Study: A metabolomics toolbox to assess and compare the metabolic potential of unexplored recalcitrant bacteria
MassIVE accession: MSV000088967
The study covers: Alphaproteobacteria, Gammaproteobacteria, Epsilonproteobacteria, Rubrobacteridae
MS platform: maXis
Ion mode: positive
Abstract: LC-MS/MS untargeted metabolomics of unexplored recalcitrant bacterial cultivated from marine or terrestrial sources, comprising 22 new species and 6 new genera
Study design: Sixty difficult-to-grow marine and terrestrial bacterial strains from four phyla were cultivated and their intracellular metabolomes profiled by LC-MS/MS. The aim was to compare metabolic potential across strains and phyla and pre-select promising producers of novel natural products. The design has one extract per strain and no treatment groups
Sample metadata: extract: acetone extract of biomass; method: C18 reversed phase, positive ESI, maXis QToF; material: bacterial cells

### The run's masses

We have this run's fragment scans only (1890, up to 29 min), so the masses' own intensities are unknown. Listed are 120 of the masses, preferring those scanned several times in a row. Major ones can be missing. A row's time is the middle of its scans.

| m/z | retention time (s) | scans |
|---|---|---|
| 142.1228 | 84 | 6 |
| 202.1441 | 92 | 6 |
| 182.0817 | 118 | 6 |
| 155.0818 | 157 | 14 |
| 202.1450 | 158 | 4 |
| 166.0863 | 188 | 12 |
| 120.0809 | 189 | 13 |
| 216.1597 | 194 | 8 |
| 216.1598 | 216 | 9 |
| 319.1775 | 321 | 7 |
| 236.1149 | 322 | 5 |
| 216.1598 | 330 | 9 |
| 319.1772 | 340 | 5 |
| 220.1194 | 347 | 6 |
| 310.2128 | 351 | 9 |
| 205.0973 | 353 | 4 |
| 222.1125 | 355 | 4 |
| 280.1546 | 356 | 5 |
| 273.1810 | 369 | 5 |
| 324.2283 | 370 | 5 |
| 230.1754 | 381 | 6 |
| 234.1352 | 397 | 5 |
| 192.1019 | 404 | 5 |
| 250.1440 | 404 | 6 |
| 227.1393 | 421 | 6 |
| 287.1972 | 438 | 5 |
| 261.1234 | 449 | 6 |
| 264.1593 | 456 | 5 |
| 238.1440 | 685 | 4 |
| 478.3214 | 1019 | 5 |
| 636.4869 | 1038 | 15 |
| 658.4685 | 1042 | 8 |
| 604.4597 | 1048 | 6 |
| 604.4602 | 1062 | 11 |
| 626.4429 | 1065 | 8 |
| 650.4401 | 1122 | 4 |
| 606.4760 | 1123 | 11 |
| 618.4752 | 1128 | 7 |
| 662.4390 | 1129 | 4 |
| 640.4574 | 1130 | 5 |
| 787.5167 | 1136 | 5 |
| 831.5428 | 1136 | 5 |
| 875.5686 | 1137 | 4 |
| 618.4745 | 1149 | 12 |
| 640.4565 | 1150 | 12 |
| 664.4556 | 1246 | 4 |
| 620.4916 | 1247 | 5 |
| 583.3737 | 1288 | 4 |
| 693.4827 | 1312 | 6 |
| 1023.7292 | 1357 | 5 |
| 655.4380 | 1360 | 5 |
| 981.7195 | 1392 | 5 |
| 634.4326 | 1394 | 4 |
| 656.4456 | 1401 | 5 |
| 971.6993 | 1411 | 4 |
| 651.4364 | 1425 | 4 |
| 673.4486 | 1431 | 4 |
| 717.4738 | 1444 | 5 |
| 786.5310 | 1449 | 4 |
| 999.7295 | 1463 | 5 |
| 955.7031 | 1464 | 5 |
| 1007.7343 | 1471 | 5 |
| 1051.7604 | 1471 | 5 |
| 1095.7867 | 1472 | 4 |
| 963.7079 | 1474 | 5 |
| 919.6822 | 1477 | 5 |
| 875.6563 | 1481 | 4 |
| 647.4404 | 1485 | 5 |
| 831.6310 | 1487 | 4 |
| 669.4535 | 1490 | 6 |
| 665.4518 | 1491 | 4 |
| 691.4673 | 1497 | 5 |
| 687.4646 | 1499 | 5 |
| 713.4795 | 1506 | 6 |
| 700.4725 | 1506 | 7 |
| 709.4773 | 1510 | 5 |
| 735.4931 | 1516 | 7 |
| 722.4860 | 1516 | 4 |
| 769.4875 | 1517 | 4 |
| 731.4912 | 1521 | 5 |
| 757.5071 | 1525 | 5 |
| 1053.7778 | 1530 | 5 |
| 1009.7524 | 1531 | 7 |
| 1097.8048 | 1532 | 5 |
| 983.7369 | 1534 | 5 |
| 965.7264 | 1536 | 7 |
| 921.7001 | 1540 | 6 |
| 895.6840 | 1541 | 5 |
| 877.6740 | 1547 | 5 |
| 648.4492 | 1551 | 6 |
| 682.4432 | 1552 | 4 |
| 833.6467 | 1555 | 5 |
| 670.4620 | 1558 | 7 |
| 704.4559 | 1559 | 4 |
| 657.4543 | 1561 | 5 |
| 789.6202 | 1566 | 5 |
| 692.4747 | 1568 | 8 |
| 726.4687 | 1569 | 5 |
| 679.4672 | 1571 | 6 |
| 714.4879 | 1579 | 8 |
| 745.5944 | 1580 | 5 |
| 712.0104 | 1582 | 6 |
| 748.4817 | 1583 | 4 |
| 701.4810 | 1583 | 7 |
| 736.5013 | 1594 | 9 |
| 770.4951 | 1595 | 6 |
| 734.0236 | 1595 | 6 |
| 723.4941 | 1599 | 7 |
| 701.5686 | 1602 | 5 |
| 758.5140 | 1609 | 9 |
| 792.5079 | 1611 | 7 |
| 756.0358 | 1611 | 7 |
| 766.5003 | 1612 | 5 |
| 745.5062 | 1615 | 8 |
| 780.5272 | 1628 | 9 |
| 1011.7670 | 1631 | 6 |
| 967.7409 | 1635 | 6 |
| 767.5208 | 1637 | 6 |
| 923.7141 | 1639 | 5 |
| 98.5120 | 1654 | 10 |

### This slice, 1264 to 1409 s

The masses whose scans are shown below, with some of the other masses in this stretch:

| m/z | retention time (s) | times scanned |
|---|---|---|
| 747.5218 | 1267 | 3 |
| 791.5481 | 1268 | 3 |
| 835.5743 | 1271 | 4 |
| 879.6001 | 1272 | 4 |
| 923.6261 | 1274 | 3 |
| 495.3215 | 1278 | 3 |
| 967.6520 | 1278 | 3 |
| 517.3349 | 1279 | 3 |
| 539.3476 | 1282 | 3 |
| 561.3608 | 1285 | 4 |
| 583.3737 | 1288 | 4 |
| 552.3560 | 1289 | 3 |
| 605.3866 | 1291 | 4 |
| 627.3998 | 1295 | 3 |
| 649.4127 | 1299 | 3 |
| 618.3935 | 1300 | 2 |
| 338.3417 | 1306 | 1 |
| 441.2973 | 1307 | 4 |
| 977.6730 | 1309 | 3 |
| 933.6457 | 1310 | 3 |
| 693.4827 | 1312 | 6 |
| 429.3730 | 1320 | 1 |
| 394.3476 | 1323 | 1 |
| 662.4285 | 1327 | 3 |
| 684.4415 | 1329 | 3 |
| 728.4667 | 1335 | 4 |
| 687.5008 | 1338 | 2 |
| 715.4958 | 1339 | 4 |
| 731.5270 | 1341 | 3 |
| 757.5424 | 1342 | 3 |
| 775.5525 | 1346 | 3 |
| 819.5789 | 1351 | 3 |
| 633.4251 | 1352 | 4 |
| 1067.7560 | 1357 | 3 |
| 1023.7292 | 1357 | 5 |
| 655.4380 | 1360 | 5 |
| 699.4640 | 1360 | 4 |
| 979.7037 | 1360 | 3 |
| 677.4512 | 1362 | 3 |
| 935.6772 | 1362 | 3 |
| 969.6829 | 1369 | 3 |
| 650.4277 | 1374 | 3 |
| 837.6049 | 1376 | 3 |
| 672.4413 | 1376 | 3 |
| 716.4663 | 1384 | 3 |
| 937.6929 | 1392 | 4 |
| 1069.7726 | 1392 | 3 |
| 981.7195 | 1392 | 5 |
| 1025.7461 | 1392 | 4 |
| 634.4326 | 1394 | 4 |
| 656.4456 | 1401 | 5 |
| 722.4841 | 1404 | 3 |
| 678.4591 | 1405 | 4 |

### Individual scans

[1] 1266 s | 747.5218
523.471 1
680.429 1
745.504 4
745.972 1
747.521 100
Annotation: Tentative composition C38H76NaO12+. Another ion of the same compound would help confirm this.

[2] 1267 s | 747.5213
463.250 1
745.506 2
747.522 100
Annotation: Tentative composition C38H76NaO12+. Another ion of the same compound would help confirm this.

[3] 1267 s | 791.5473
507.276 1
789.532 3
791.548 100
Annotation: Tentative composition C40H80NaO13+. Another ion of the same compound would help confirm this.

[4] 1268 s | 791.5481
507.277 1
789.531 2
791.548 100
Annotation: Tentative composition C40H80NaO13+. Another ion of the same compound would help confirm this.

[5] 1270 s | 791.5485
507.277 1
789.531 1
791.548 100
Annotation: Composition C40H80NaO13+; not identified further. Another ion of the same compound would help confirm this.

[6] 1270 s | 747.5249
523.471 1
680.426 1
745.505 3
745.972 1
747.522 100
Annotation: Tentative composition C38H76NaO12+. Another ion of the same compound would help confirm this.

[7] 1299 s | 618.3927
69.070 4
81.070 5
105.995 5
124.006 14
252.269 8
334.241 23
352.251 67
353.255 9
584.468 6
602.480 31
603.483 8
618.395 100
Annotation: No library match. No formula scored well. By mass alone: 81.070 C6H9+, 69.070 C5H9+.

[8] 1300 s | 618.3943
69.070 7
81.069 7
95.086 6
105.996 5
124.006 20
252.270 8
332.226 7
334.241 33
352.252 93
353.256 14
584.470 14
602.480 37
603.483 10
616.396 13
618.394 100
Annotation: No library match. No formula scored well. By mass alone: 95.086 C7H11+, 81.069 C6H9+, 69.070 C5H9+.

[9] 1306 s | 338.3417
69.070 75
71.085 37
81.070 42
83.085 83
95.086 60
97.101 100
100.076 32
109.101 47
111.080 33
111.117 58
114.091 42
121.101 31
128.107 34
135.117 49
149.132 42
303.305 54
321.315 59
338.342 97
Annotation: Likely formula C22H43NO ([M+H]+, ion C22H44NO+). Estimated probability 0.96. Likely class: Fatty Acyls.
Assigned peaks: 338.342 C22H44NO+ (precursor); 321.315 C22H41O+ loss of NH3; 303.305 C22H39+ loss of H2O + NH3; 149.132 C11H17+; 135.117 C10H15+; 128.107 C7H14NO+; 121.101 C9H13+; 114.091 C6H12NO+; 111.117 C8H15+; 111.080 C7H11O+; 109.101 C8H13+; 100.076 C5H10NO+; 97.101 C7H13+; 95.086 C7H11+; 83.085 C6H11+; 81.070 C6H9+; 71.085 C5H11+; 69.070 C5H9+

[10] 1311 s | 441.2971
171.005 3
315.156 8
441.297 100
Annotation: [M+Na]+ of C26H42O4; a weak lead is Diisononyl phthalate, CC(C)CCCCCCOC(=O)c1ccccc1C(=O)OCCCCCCC(C)C or something close to it. Estimated probability 0.64. Likely class: Benzene and substituted derivatives.
Assigned peaks: 441.297 C26H42NaO4+ (precursor); 315.156 C17H24NaO4+

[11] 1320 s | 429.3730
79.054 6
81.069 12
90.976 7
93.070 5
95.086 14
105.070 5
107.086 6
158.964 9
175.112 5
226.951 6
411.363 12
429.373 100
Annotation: Tentative composition C29H49O2+. Estimated probability 0.77.
Assigned peaks: 429.373 C29H49O2+ (precursor); 411.363 C29H47O+ loss of H2O; 175.112 C12H15O+; 107.086 C8H11+; 105.070 C8H9+; 95.086 C7H11+; 93.070 C7H9+; 81.069 C6H9+; 79.054 C6H7+

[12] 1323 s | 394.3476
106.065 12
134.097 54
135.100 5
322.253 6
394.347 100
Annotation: [M+H]+ of C28H43N; best candidate, uncertain: DODPA, CC(C)(C)CC(C)(C)c1ccc(Nc2ccc(C(C)(C)CC(C)(C)C)cc2)cc1. Estimated probability 0.53.
Structure candidates for C28H43N [M+H]+, most likely first: 0.53 DODPA, CC(C)(C)CC(C)(C)c1ccc(Nc2ccc(C(C)(C)CC(C)(C)C)cc2)cc1; 0.11 CCCCCC(C)(C)c1ccc(Nc2ccc(C(C)(C)CCCCC)cc2)cc1; 0.07 CCCC(C)C(C)(C)c1ccc(Nc2ccc(C(C)(C)C(C)CCC)cc2)cc1; 0.03 CCC(C)(C)C(C)(C)c1ccc(Nc2ccc(C(C)(C)C(C)(C)CC)cc2)cc1; 0.26 something else
Assigned peaks: 394.347 C28H44N+ (precursor); 322.253 C23H32N+ loss of C5H12; 134.097 C9H12N+; 106.065 C7H8N+

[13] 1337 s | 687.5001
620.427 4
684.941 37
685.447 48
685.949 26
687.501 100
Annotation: Reads as inorganic or metal-containing ion. Estimated probability 0.80.

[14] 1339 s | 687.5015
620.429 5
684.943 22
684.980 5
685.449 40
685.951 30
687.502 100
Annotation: Reads as inorganic or metal-containing ion. Estimated probability 0.80.

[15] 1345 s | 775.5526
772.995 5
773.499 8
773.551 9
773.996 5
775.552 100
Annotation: Tentative composition C40H80NaO12+. Another ion of the same compound would help confirm this.

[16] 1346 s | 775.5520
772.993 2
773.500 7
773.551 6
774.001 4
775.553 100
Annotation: Tentative composition C40H80NaO12+. Another ion of the same compound would help confirm this.

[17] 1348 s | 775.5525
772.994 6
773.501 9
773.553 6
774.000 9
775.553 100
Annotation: Tentative composition C40H80NaO12+. Another ion of the same compound would help confirm this.

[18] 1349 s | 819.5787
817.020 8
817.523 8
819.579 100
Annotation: Tentative composition C42H84NaO13+. Another ion of the same compound would help confirm this.

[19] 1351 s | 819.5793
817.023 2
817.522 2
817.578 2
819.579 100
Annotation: Tentative composition C42H84NaO13+. Another ion of the same compound would help confirm this.

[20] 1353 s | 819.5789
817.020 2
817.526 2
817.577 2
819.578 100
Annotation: Tentative composition C42H84NaO13+. Another ion of the same compound would help confirm this.

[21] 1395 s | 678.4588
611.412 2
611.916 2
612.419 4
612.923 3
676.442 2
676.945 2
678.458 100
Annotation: Tentative composition C39H60N5O5+. This scan alone may not settle the call.

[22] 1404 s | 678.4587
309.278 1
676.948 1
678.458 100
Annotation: Tentative composition C39H60N5O5+. This scan alone may not settle the call. Estimated probability 0.70.
Assigned peaks: 678.458 C39H60N5O5+ (precursor); 309.278 C20H37O2+

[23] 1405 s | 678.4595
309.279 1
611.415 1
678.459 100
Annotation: Tentative composition C39H60N5O5+. This scan alone may not settle the call. Estimated probability 0.70.
Assigned peaks: 678.459 C39H60N5O5+ (precursor); 611.415 C35H55N4O5+ loss of C4H5N; 309.279 C20H37O2+

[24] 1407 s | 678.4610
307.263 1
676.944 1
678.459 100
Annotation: Tentative composition C39H60N5O5+. This scan alone may not settle the call. Estimated probability 0.70.
Assigned peaks: 678.459 C39H60N5O5+ (precursor); 307.263 C20H35O2+

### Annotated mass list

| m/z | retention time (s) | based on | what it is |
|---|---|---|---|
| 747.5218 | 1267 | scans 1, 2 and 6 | tentatively C38H76NaO12+, in a PEG-type series, so probably a contaminant |
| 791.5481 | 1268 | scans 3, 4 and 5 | tentatively C40H80NaO13+, in a PEG-type series, so probably a contaminant |
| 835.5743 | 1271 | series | likely a PEG-type polymer or detergent, one of a series with steps of C2H4O |
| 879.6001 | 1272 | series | likely a PEG-type polymer or detergent, one of a series with steps of C2H4O |
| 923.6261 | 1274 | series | likely a PEG-type polymer or detergent, one of a series with steps of C2H4O |
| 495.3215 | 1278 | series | likely a PEG-type polymer or detergent, one of a series with steps of C2H4O |
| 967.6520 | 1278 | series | likely a PEG-type polymer or detergent, one of a series with steps of C2H4O |
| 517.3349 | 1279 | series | likely a PEG-type polymer or detergent, one of a series with steps of C2H4O |
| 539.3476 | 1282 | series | likely a PEG-type polymer or detergent, one of a series with steps of C2H4O |
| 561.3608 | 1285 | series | likely a PEG-type polymer or detergent, one of a series with steps of C2H4O |
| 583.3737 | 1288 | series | likely a PEG-type polymer or detergent, one of a series with steps of C2H4O |
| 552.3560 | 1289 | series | likely a PEG-type polymer or detergent, one of a series with steps of C2H4O |
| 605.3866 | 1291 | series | likely a PEG-type polymer or detergent, one of a series with steps of C2H4O |
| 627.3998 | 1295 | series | likely a PEG-type polymer or detergent, one of a series with steps of C2H4O |
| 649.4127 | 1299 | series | likely a PEG-type polymer or detergent, one of a series with steps of C2H4O |
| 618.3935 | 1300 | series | likely a PEG-type polymer or detergent, one of a series with steps of C2H4O |
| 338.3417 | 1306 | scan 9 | probably C22H43NO [M+H]+ |
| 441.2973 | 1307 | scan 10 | tentatively Diisononyl phthalate or an isomer, C26H42O4 [M+Na]+, usually a lab contaminant |
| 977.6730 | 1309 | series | likely a PEG-type polymer or detergent, one of a series with steps of C2H4O |
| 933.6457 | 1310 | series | likely a PEG-type polymer or detergent, one of a series with steps of C2H4O |
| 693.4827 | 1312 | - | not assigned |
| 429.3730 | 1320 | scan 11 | tentatively C29H49O2+ |
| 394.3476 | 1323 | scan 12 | tentatively DODPA, C28H43N [M+H]+, usually a lab contaminant |
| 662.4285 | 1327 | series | likely a PEG-type polymer or detergent, one of a series with steps of C2H4O |
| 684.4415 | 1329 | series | likely a PEG-type polymer or detergent, one of a series with steps of C2H4O |
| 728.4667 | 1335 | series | likely a PEG-type polymer or detergent, one of a series with steps of C2H4O |
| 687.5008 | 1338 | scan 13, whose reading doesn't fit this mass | not assigned |
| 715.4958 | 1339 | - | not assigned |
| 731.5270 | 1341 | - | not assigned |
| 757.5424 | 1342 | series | likely a PEG-type polymer or detergent, one of a series with steps of C2H4O |
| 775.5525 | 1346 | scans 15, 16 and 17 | tentatively C40H80NaO12+ |
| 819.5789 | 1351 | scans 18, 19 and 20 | tentatively C42H84NaO13+ |
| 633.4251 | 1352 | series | likely a PEG-type polymer or detergent, one of a series with steps of C2H4O |
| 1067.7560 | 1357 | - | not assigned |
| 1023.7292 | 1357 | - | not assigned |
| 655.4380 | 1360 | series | likely a PEG-type polymer or detergent, one of a series with steps of C2H4O |
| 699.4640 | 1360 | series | likely a PEG-type polymer or detergent, one of a series with steps of C2H4O |
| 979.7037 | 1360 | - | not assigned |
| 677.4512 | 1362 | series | likely a PEG-type polymer or detergent, one of a series with steps of C2H4O |
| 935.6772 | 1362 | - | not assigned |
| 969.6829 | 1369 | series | likely a PEG-type polymer or detergent, one of a series with steps of C2H4O |
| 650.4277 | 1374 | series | likely a PEG-type polymer or detergent, one of a series with steps of C2H4O |
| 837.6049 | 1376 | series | likely a PEG-type polymer or detergent, one of a series with steps of C2H4O |
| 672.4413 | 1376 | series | likely a PEG-type polymer or detergent, one of a series with steps of C2H4O |
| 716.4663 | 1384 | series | likely a PEG-type polymer or detergent, one of a series with steps of C2H4O |
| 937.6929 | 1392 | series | likely a PEG-type polymer or detergent, one of a series with steps of C2H4O |
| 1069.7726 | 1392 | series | likely a PEG-type polymer or detergent, one of a series with steps of C2H4O |
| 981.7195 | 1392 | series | likely a PEG-type polymer or detergent, one of a series with steps of C2H4O |
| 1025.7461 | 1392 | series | likely a PEG-type polymer or detergent, one of a series with steps of C2H4O |
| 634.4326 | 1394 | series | likely a PEG-type polymer or detergent, one of a series with steps of C2H4O |
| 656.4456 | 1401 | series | likely a PEG-type polymer or detergent, one of a series with steps of C2H4O |
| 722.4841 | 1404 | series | likely a PEG-type polymer or detergent, one of a series with steps of C2H4O |
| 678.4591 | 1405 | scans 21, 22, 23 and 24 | tentatively C39H60N5O5+ |